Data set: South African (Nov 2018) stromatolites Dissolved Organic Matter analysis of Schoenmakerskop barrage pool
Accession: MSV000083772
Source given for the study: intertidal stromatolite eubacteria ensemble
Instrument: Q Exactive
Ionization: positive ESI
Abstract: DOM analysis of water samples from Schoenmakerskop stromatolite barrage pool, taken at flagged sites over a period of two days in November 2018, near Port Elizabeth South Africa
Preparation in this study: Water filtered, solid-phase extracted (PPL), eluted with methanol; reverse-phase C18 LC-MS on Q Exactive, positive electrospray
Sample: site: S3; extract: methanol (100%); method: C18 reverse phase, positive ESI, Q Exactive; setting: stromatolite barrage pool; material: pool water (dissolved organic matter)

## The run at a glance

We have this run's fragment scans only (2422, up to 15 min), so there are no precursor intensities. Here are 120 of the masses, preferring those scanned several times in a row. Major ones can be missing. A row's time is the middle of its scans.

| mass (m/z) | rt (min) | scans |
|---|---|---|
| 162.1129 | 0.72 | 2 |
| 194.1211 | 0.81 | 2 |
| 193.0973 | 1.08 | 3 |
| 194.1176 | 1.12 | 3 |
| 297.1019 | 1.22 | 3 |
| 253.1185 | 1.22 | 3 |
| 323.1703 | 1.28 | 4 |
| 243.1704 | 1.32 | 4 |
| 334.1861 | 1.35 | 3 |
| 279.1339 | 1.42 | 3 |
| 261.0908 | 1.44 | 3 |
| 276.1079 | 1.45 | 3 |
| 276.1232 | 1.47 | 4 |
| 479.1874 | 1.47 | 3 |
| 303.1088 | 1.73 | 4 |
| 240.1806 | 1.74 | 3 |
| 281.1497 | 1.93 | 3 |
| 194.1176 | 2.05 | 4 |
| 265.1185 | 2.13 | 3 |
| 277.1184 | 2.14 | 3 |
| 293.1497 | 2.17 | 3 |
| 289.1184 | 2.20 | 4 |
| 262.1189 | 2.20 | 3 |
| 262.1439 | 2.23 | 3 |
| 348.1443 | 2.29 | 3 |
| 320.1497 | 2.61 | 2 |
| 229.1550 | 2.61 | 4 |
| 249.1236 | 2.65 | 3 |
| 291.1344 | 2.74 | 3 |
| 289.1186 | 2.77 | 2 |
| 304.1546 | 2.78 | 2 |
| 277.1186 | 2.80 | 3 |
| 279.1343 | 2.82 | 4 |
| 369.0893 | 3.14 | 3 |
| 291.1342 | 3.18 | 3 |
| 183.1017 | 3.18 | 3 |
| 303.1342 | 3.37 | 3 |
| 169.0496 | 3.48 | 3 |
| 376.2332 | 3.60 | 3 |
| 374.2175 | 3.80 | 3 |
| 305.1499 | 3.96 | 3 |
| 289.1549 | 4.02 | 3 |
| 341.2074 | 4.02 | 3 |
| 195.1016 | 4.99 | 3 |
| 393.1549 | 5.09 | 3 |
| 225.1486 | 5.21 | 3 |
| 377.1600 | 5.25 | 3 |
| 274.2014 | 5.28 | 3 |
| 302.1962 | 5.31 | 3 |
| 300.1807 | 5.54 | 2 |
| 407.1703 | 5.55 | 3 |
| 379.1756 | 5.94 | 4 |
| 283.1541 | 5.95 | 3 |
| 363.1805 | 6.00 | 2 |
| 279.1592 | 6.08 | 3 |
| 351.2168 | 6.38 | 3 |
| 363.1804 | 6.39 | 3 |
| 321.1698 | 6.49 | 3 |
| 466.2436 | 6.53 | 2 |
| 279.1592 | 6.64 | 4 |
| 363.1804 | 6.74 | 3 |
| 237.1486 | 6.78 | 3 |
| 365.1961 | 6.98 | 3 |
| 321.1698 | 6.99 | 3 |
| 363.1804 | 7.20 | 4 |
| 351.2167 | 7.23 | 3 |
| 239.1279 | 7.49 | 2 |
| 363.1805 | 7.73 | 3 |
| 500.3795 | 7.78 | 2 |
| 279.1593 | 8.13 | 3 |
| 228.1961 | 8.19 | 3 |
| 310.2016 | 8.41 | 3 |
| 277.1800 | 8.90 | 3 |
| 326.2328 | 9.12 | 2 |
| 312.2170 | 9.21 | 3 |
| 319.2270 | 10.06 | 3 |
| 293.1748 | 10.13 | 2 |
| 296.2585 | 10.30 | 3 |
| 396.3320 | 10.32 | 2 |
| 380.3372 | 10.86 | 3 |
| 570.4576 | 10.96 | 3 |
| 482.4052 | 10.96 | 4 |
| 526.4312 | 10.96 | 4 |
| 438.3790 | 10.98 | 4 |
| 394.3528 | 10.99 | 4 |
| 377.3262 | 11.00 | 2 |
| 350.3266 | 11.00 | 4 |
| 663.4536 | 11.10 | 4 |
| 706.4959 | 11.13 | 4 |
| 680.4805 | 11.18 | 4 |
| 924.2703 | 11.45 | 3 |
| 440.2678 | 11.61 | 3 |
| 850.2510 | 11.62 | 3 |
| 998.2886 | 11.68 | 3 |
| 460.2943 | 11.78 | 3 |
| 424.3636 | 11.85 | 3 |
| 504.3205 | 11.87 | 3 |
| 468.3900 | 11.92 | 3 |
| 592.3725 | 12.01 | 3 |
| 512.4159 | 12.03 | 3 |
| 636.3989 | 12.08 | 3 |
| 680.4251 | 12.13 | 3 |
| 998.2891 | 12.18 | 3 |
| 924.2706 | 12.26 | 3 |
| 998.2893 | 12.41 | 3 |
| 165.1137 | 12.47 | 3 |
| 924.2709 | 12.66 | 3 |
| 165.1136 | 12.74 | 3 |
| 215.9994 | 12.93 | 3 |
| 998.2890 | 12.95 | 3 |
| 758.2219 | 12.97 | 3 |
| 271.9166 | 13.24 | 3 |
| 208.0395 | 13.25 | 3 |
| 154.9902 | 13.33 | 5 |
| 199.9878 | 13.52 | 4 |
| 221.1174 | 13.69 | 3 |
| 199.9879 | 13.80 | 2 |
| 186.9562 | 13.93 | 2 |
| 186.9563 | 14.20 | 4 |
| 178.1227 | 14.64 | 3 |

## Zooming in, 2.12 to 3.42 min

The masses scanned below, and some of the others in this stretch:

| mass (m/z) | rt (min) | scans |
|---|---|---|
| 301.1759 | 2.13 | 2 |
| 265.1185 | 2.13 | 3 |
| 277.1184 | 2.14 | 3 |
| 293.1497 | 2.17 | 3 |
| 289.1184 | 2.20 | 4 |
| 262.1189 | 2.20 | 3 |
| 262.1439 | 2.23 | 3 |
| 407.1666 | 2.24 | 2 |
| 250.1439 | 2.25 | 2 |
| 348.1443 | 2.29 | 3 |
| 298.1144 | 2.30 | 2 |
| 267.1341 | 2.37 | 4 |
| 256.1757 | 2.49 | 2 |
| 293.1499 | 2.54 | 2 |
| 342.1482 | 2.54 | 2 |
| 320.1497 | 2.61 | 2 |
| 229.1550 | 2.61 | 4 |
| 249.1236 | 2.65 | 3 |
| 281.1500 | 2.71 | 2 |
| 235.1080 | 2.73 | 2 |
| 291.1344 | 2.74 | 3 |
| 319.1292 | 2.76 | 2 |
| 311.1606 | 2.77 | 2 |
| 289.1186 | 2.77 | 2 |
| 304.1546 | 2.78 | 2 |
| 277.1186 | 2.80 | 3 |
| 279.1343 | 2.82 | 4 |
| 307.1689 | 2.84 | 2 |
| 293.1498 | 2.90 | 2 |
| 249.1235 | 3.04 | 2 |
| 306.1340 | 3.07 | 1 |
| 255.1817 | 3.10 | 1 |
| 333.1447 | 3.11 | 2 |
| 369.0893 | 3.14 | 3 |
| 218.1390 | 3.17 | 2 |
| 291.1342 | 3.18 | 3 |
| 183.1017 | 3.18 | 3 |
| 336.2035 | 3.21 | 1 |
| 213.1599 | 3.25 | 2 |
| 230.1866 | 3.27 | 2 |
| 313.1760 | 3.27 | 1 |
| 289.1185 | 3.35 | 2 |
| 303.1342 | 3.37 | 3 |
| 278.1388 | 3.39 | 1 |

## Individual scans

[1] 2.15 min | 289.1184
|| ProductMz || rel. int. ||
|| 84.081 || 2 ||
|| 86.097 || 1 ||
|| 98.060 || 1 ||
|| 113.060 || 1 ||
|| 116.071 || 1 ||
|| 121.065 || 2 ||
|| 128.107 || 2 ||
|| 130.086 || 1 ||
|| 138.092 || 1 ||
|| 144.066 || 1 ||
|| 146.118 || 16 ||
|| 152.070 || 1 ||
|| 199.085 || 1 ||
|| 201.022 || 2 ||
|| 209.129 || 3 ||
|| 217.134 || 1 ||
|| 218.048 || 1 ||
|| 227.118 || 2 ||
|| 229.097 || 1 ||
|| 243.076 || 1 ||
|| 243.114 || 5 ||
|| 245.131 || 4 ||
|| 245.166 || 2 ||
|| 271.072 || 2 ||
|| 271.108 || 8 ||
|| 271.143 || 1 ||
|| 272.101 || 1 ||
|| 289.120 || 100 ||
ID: Mass differences fit H2O to 271.108, CH2O2 to 243.114. Small ions: 121.065 C8H9O+, 116.071 C5H10NO2+, 113.060 C6H9O2+, 86.097 C5H12N+, 84.081 C5H10N+.

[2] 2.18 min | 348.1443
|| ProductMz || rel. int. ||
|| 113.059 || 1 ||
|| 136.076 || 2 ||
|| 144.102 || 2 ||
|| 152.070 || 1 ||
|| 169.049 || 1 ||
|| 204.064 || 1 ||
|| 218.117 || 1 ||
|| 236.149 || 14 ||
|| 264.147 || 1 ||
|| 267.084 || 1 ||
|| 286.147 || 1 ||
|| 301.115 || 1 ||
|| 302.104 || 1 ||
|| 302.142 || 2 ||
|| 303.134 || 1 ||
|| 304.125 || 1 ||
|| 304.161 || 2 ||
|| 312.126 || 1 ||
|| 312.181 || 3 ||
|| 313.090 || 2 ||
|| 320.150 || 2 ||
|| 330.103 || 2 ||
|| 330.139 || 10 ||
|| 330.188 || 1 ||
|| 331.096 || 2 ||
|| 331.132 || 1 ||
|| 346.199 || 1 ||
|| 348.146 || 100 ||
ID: Best ion formula, uncertain: C18H22NO6+. This spectrum alone may not be enough to confirm it.

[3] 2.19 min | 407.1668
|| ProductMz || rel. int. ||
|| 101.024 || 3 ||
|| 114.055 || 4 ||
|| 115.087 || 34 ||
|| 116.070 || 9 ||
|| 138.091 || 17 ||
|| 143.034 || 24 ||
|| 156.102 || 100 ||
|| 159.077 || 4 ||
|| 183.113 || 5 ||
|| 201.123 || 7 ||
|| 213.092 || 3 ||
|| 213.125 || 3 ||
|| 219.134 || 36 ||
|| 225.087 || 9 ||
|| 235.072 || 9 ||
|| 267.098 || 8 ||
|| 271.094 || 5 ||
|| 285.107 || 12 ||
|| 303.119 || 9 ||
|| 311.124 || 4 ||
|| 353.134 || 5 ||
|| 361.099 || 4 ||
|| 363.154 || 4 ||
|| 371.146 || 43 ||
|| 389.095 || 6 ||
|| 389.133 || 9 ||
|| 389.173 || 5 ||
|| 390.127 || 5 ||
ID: Ion C16H27N2O10+, likely [M+H]+ of C16H26N2O10; structure open. Confidence 0.79.
Peak formulas, by exact mass:
353.134: C16H21N2O7+ loss of 3 H2O
303.119: C12H19N2O7+
285.107: C12H17N2O6+
225.087: C10H13N2O4+
219.134: C9H19N2O4+
201.123: C9H17N2O3+
183.113: C9H15N2O2+
156.102: C8H14NO2+
143.034: C6H7O4+
138.091: C8H12NO+
116.070: C5H10NO2+
115.087: C5H11N2O+
114.055: C5H8NO2+

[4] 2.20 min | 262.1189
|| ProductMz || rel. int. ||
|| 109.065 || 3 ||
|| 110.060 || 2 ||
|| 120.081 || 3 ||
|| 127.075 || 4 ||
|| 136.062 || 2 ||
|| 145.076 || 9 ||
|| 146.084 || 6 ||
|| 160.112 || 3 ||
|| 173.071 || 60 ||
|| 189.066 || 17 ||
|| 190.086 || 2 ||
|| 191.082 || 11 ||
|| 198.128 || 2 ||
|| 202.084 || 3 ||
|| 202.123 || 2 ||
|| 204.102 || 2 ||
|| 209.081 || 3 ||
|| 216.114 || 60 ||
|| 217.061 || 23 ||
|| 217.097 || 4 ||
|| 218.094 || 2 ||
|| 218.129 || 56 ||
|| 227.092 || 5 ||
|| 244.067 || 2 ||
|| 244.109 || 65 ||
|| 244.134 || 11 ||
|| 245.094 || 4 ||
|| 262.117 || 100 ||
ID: Ion C13H16N3O3+, likely [M+H]+ of C13H15N3O3; structure open. Confidence 0.80.
Peak formulas, by exact mass:
262.117: C13H16N3O3+ (precursor)
218.129: C12H16N3O+ loss of CO2
217.097: C12H13N2O2+ loss of CH3NO
217.061: C11H9N2O3+ loss of C2H7N
216.114: C12H14N3O+ loss of CH2O2
191.082: C10H11N2O2+ loss of C3H5NO
189.066: C10H9N2O2+ loss of C3H7NO
173.071: C10H9N2O+ loss of C3H7NO2
160.112: C11H14N+
145.076: C9H9N2+
127.075: C7H11O2+
120.081: C8H10N+
109.065: C7H9O+

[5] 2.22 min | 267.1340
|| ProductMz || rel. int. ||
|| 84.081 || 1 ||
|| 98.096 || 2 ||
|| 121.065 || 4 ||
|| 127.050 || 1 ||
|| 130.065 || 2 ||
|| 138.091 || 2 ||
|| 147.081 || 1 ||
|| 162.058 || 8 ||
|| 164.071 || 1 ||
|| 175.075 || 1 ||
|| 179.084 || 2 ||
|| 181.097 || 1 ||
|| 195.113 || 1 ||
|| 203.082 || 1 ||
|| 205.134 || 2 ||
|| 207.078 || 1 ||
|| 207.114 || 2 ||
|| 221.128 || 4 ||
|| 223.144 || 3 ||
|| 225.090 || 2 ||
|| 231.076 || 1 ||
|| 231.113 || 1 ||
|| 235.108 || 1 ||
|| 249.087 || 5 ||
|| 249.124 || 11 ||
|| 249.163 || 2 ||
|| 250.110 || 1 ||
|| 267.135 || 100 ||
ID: Ion C13H19N2O4+, likely [M+H]+ of C13H18N2O4; structure open. This scan alone may not settle the call. Confidence 0.81.
Peak formulas, by exact mass:
267.135: C13H19N2O4+ (precursor)
249.124: C13H17N2O3+ loss of H2O
235.108: C12H15N2O3+ loss of CH4O
231.113: C13H15N2O2+ loss of 2 H2O
223.144: C12H19N2O2+ loss of CO2
221.128: C12H17N2O2+ loss of CH2O2
207.114: C11H15N2O2+ loss of C2H4O2
205.134: C12H17N2O+ loss of CH2O3
203.082: C11H11N2O2+
195.113: C10H15N2O2+ loss of C3H4O2
181.097: C9H13N2O2+ loss of C4H6O2
175.075: C11H11O2+ loss of C2H8N2O2
164.071: C9H10NO2+
147.081: C10H11O+
138.091: C8H12NO+
130.065: C9H8N+
127.050: C5H7N2O2+
121.065: C8H9O+
98.096: C6H12N+
84.081: C5H10N+

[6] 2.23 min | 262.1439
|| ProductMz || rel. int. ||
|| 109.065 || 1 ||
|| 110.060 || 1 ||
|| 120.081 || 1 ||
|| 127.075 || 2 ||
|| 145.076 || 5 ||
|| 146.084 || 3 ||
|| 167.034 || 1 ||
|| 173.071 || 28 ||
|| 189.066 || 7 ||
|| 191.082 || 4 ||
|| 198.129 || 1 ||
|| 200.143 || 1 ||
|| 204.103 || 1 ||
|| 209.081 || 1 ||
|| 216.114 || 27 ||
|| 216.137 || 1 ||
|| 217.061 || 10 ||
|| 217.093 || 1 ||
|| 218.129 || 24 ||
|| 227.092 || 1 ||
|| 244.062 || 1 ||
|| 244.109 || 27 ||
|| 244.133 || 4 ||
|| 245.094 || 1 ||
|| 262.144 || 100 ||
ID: Best ion formula, uncertain: C15H20NO3+. Confidence 0.76.
Peak formulas, by exact mass:
262.144: C15H20NO3+ (precursor)
244.133: C15H18NO2+ loss of H2O
244.109: C15H16O3+•
218.129: C14H18O2+•
216.114: C14H16O2+•
127.075: C7H11O2+
110.060: C6H8NO+
109.065: C7H9O+

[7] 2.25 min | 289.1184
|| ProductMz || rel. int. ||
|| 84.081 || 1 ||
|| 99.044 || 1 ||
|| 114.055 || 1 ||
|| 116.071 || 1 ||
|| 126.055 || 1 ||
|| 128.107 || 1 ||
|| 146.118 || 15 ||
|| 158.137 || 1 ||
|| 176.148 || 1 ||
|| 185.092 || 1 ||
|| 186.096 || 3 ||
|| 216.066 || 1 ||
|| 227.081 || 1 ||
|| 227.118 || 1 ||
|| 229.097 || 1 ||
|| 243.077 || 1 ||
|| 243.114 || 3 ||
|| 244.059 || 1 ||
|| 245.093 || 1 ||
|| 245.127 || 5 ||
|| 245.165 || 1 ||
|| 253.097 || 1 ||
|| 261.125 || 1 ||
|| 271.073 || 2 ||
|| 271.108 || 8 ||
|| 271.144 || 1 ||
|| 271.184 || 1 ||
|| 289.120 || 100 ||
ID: Ion C15H17N2O4+, likely [M+H]+ of C15H16N2O4; structure open.

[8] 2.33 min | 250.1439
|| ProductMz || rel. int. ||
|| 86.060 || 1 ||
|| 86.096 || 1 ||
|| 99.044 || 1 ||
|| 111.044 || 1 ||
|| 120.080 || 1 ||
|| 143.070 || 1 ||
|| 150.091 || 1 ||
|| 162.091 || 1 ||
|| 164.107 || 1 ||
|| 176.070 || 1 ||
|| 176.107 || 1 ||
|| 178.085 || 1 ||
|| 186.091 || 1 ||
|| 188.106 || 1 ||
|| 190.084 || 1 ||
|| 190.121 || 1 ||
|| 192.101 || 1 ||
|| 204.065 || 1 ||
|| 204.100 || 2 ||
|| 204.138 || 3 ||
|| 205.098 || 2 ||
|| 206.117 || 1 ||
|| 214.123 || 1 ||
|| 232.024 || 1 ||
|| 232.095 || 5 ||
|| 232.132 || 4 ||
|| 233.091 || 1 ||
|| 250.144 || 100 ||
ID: Ion formula C14H20NO3+; adduct and structure open. Confidence 0.99.
Peak formulas, by exact mass:
250.144: C14H20NO3+ (precursor)
214.123: C14H16NO+ loss of 2 H2O
206.117: C12H16NO2+ loss of C2H4O
204.138: C13H18NO+ loss of CH2O2
192.101: C11H14NO2+ loss of C3H6O
188.106: C12H14NO+ loss of C2H6O2
186.091: C12H12NO+
178.085: C10H12NO2+ loss of C4H8O
176.107: C11H14NO+ loss of C3H6O2
176.070: C10H10NO2+ loss of C4H10O
164.107: C10H14NO+ loss of C4H6O2
162.091: C10H12NO+ loss of C4H8O2
150.091: C9H12NO+
143.070: C7H11O3+
120.080: C8H10N+
111.044: C6H7O2+
99.044: C5H7O2+
86.096: C5H12N+
86.060: C4H8NO+

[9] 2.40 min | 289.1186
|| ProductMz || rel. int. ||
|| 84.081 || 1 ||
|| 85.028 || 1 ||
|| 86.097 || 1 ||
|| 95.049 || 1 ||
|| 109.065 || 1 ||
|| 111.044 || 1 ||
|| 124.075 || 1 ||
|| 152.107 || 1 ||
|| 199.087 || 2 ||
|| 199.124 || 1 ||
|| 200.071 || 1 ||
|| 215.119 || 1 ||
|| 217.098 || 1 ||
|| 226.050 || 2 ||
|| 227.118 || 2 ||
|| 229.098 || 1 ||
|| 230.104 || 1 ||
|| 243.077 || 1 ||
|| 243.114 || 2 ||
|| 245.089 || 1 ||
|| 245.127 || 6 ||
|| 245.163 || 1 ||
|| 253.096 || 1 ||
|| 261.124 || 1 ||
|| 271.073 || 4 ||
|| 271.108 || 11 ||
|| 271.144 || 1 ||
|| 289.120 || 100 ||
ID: Ion C15H17N2O4+, likely [M+H]+ of C15H16N2O4; structure open. Confidence 0.73.
Ranked candidates for C15H16N2O4 [M+H]+:
0.27 Apaziquone, Cn1c(C=CCO)c(CO)c2c1C(=O)C=C(N1CC1)C2=O
0.04 CC1=NC(=Cc2[nH]c(C)c(C(=O)O)c2C)C(C)=C1C(=O)O
0.69 other
Peak formulas, by exact mass:
289.120: C15H17N2O4+ (precursor)
271.108: C15H15N2O3+ loss of H2O
261.124: C14H17N2O3+ loss of CO
253.096: C15H13N2O2+ loss of 2 H2O
243.077: C13H11N2O3+ loss of C2H6O
229.098: C13H13N2O2+ loss of C2H4O2
227.118: C14H15N2O+ loss of CH2O3
226.050: C13H8NO3+
217.098: C12H13N2O2+ loss of C3H4O2
215.119: C13H15N2O+ loss of C2H2O3
200.071: C12H10NO2+ loss of C3H7NO2
199.124: C13H15N2+ loss of C2H2O4
199.087: C12H11N2O+ loss of C3H6O3
152.107: C9H14NO+
124.075: C7H10NO+
111.044: C6H7O2+
109.065: C7H9O+
95.049: C6H7O+
86.097: C5H12N+
85.028: C4H5O2+
84.081: C5H10N+

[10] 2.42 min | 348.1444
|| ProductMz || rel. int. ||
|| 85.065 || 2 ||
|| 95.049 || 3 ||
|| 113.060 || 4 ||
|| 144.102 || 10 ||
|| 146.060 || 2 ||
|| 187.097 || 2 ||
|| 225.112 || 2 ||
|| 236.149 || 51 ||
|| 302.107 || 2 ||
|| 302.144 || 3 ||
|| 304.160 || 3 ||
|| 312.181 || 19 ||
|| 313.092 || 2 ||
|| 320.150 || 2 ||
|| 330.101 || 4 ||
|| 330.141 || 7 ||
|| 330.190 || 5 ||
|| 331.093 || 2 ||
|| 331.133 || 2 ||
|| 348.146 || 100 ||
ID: Small ions: 144.102 C7H14NO2+, 113.060 C6H9O2+, 95.049 C6H7O+.

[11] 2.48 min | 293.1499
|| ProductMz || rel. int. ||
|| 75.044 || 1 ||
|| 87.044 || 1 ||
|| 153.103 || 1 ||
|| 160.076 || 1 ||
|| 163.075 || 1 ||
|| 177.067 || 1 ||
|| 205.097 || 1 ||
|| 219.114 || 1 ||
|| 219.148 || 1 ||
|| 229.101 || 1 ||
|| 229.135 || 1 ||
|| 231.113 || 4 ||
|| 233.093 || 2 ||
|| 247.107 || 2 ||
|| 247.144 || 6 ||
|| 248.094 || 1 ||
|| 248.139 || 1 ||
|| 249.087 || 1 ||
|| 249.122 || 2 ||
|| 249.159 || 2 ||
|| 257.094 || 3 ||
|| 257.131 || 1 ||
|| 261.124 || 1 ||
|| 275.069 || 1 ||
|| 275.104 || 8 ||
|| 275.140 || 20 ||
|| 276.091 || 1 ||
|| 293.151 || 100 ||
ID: Mass differences fit H2O to 275.140, CO2 to 249.159, CH2O2 to 247.144. Small ions: 75.044 C3H7O2+.

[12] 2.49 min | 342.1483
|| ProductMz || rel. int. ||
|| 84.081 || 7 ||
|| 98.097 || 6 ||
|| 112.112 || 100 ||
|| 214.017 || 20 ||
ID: Candidate ion formulas, none certain: C15H24N3O4S+, score 0.66; C23H20NO2+, score 0.10. Top candidate: [M+H]+ of C15H23N3O4S. If C15H24N3O4S+: peaks explained: 214.017 C8H8NO4S+, 112.112 C7H14N+, 98.097 C6H12N+, 84.081 C5H10N+. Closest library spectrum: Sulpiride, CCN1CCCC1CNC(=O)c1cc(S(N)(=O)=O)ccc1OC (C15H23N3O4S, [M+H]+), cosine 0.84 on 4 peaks; too weak to name it.

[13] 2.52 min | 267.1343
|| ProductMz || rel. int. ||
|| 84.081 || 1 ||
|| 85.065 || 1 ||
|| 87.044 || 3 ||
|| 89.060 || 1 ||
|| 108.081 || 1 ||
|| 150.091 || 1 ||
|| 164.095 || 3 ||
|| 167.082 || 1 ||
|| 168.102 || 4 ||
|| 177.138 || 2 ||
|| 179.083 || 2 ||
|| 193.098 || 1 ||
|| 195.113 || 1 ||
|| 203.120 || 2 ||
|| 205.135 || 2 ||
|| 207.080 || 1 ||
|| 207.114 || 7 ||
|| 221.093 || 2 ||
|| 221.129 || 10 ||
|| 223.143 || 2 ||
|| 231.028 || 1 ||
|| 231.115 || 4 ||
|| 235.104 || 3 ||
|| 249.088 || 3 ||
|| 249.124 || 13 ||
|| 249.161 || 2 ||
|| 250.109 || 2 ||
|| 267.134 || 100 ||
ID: Ion C13H19N2O4+, likely [M+H]+ of C13H18N2O4; structure open. Confidence 0.71.
Peak formulas, by exact mass:
267.134: C13H19N2O4+ (precursor)
249.124: C13H17N2O3+ loss of H2O
223.143: C12H19N2O2+ loss of CO2
221.129: C12H17N2O2+ loss of CH2O2
221.093: C11H13N2O3+ loss of C2H6O
207.114: C11H15N2O2+ loss of C2H4O2
195.113: C10H15N2O2+ loss of C3H4O2
193.098: C10H13N2O2+ loss of C3H6O2
177.138: C11H17N2+ loss of C2H2O4
168.102: C9H14NO2+ loss of C4H5NO2
167.082: C8H11N2O2+
164.095: C9H12N2O+•
150.091: C9H12NO+
108.081: C7H10N+
89.060: C4H9O2+
87.044: C4H7O2+
85.065: C5H9O+
84.081: C5H10N+

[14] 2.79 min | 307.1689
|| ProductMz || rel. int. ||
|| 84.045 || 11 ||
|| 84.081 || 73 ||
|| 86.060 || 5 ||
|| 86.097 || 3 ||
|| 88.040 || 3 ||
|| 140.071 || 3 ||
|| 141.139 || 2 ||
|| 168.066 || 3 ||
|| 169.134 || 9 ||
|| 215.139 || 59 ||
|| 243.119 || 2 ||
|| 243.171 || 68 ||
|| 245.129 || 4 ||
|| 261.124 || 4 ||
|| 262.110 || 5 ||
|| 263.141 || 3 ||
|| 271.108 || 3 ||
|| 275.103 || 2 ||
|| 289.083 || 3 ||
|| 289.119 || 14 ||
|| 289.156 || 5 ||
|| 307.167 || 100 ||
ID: The ion is best explained as C13H27N2O4S+.
Peak formulas, by exact mass:
307.167: C13H27N2O4S+ (precursor)
262.110: C11H20NO4S+ loss of C2H7N
243.171: C12H23N2O3+ loss of CH4OS
215.139: C10H19N2O3+ loss of C3H8OS
169.134: C9H17N2O+
140.071: C7H10NO2+
86.097: C5H12N+
86.060: C4H8NO+
84.081: C5H10N+
84.045: C4H6NO+

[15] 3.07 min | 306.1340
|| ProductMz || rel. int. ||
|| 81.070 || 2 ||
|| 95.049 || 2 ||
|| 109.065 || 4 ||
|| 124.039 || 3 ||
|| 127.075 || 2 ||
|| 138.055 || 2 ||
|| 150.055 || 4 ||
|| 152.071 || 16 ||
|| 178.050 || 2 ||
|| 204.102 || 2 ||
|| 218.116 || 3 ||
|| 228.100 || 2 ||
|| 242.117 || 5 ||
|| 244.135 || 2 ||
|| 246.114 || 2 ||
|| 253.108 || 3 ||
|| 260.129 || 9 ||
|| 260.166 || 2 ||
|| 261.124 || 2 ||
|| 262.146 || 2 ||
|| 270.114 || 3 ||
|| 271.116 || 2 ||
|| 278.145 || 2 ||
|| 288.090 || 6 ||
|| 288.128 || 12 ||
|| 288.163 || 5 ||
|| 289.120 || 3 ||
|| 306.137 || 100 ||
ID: Mass differences fit 2 H2O to 270.114, CH2O2 to 260.129, CH2O2 + H2O to 242.117. Small ions: 152.071 C8H10NO2+, 138.055 C7H8NO2+, 127.075 C7H11O2+, 124.039 C6H6NO2+, 109.065 C7H9O+, 95.049 C6H7O+, 81.070 C6H9+.

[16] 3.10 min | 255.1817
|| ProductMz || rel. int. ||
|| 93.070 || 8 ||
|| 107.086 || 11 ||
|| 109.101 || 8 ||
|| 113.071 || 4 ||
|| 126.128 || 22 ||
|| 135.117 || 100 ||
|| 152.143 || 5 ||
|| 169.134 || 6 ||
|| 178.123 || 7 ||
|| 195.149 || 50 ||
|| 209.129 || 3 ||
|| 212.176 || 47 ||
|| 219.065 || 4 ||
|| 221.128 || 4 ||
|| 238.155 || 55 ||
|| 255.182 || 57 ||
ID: Ion C12H23N4O2+, likely [M+H]+ of C12H22N4O2; structure open. Confidence 0.90.
Ranked candidates for C12H22N4O2 [M+H]+:
0.28 CC1(C)C2CCC1(C)C(NC(N)=O)C2NC(N)=O
0.04 CC1NC(=O)NC1CCCCC1NC(=O)NC1C (in silico)
0.68 other
Peak formulas, by exact mass:
255.182: C12H23N4O2+ (precursor)
238.155: C12H20N3O2+ loss of NH3
212.176: C11H22N3O+ loss of HNCO
195.149: C11H19N2O+ loss of CH4N2O
178.123: C11H16NO+ loss of CH7N3O
169.134: C9H17N2O+ loss of C3H6N2O
152.143: C10H18N+
135.117: C10H15+
126.128: C8H16N+
113.071: C5H9N2O+
109.101: C8H13+
107.086: C8H11+
93.070: C7H9+

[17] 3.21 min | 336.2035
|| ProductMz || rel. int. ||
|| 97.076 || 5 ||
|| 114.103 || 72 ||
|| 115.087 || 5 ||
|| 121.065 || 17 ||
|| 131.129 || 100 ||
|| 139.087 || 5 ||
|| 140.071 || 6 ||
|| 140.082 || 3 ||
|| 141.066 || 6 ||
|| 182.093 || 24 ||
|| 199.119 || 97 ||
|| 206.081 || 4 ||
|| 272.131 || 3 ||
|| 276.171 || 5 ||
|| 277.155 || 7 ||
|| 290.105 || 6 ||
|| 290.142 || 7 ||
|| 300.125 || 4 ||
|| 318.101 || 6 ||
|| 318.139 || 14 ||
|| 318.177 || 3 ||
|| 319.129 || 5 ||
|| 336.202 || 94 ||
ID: Ion C16H26N5O3+, likely [M+H]+ of C16H25N5O3; structure open. Confidence 0.98.
Ranked candidates for C16H25N5O3 [M+H]+:
0.18 N=C(N)NCCCCNC(=O)CC(=O)NCCc1ccc(O)cc1 (in silico)
0.82 other
Peak formulas, by exact mass:
336.202: C16H26N5O3+ (precursor)
277.155: C15H21N2O3+ loss of CH5N3
276.171: C15H22N3O2+ loss of CH4N2O
206.081: C11H12NO3+
199.119: C8H15N4O2+
182.093: C8H12N3O2+
141.066: C6H9N2O2+
140.071: C7H10NO2+
139.087: C7H11N2O+
131.129: C5H15N4+
121.065: C8H9O+
115.087: C5H11N2O+
114.103: C5H12N3+
97.076: C5H9N2+

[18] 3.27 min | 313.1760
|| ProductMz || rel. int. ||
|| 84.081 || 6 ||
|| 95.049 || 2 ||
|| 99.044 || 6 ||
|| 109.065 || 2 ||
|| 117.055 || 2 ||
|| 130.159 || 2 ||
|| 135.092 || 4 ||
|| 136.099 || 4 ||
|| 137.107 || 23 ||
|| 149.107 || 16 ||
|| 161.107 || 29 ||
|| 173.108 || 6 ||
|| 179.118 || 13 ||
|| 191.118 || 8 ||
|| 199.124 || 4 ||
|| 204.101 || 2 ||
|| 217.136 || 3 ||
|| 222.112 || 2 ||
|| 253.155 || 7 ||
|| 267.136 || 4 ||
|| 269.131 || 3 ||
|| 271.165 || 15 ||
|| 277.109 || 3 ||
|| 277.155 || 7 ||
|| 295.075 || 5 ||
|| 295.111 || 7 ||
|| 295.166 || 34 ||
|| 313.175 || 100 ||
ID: Ion C15H25N2O5+, likely [M+H]+ of C15H24N2O5; structure open. Confidence 0.97. Class: Benzene and substituted derivatives.
Ranked candidates for C15H24N2O5 [M+H]+:
0.21 CC(=O)Nc1cc(C)c(C)cc1NCC(O)C(O)C(O)CO (in silico)
0.79 other
Peak formulas, by exact mass:
313.175: C15H25N2O5+ (precursor)
295.166: C15H23N2O4+ loss of H2O
277.155: C15H21N2O3+ loss of 2 H2O
271.165: C13H23N2O4+ loss of C2H2O
253.155: C13H21N2O3+ loss of C2H4O2
222.112: C12H16NO3+ loss of C3H9NO2
204.101: C12H14NO2+
199.124: C13H15N2+
191.118: C11H15N2O+
179.118: C10H15N2O+
161.107: C10H13N2+
149.107: C9H13N2+
137.107: C8H13N2+
136.099: C8H12N2+•
135.092: C8H11N2+
130.159: C8H20N+
117.055: C5H9O3+
109.065: C7H9O+
99.044: C5H7O2+
95.049: C6H7O+
84.081: C5H10N+

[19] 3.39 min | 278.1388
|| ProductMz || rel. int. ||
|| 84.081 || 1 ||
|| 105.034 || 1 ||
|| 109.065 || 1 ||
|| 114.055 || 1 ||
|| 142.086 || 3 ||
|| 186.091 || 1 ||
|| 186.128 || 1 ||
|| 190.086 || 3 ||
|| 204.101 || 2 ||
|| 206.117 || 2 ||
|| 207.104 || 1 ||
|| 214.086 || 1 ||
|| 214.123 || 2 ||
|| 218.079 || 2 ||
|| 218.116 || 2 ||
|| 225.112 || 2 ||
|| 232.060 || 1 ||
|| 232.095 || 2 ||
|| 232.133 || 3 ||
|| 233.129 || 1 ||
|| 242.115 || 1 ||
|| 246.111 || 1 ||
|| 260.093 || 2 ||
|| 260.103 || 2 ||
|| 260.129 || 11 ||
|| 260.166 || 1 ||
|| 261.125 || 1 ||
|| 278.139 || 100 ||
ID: Ion formula C15H20NO4+; adduct and structure open. Confidence 0.99.
Peak formulas, by exact mass:
278.139: C15H20NO4+ (precursor)
260.129: C15H18NO3+ loss of H2O
232.133: C14H18NO2+ loss of CH2O2
225.112: C12H17O4+ loss of C3H3N
214.123: C14H16NO+ loss of CH2O2 + H2O
214.086: C13H12NO2+
206.117: C12H16NO2+ loss of C3H4O2
204.101: C12H14NO2+ loss of C3H6O2
190.086: C11H12NO2+ loss of C4H8O2
186.128: C13H16N+ loss of C2H4O4
186.091: C12H12NO+ loss of C3H8O3
142.086: C7H12NO2+
114.055: C5H8NO2+
109.065: C7H9O+
105.034: C7H5O+
84.081: C5H10N+

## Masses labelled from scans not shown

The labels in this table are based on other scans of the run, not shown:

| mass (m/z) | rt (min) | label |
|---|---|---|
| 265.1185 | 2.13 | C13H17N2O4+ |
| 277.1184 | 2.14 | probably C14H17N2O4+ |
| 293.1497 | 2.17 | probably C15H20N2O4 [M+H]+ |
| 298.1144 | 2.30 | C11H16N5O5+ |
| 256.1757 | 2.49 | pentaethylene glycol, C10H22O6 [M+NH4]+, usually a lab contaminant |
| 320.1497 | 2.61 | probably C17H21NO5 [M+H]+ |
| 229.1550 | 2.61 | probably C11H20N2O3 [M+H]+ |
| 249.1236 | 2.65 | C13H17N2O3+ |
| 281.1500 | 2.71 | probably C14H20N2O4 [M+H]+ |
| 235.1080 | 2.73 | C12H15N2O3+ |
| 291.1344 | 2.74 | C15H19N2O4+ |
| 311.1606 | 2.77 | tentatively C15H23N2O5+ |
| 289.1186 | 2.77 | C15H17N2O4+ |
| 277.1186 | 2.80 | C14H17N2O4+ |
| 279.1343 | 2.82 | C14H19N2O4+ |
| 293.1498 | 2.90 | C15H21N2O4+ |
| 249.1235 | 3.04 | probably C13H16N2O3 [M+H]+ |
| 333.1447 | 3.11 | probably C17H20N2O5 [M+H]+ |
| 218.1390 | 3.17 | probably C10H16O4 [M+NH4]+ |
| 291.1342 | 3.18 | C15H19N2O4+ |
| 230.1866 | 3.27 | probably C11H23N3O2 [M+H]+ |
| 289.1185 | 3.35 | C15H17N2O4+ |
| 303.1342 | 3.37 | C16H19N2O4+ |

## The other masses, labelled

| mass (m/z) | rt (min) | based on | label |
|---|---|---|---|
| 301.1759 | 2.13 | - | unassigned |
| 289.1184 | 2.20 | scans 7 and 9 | probably C15H16N2O4 [M+H]+ |
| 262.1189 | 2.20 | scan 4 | probably C13H15N3O3 [M+H]+ |
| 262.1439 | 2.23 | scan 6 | tentatively C15H20NO3+ |
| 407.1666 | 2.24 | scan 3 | probably C16H26N2O10 [M+H]+ |
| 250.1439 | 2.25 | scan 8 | C14H20NO3+ |
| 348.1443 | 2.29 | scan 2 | tentatively C18H22NO6+ |
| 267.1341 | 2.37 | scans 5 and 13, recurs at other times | probably C13H18N2O4 [M+H]+ (perhaps background, or a peak's tail) |
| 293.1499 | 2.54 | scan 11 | unassigned |
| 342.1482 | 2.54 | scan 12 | unassigned |
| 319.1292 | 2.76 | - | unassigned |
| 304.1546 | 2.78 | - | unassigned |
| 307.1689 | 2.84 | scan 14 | C13H27N2O4S+ |
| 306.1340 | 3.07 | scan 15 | unassigned |
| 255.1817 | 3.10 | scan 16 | probably C12H22N4O2 [M+H]+ |
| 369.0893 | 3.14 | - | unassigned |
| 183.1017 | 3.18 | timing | probably [M+H-H2O]+ of the molecule that gives 218.1390 (C10H16O4) |
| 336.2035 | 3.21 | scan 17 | probably C16H25N5O3 [M+H]+ |
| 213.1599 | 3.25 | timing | probably [M+H-NH3]+ of the molecule that gives 230.1866 (C11H23N3O2) |
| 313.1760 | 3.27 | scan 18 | probably C15H24N2O5 [M+H]+ |
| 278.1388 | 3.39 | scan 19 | C15H20NO4+ |

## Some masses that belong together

- At 3.17 min, 2 masses probably come from one molecule, C10H16O4: 218.1390 [M+NH4]+ and 183.1017 [M+H-H2O]+.
- At 3.27 min, 2 masses probably come from one molecule, C11H23N3O2: 230.1866 [M+H]+ and 213.1599 [M+H-NH3]+.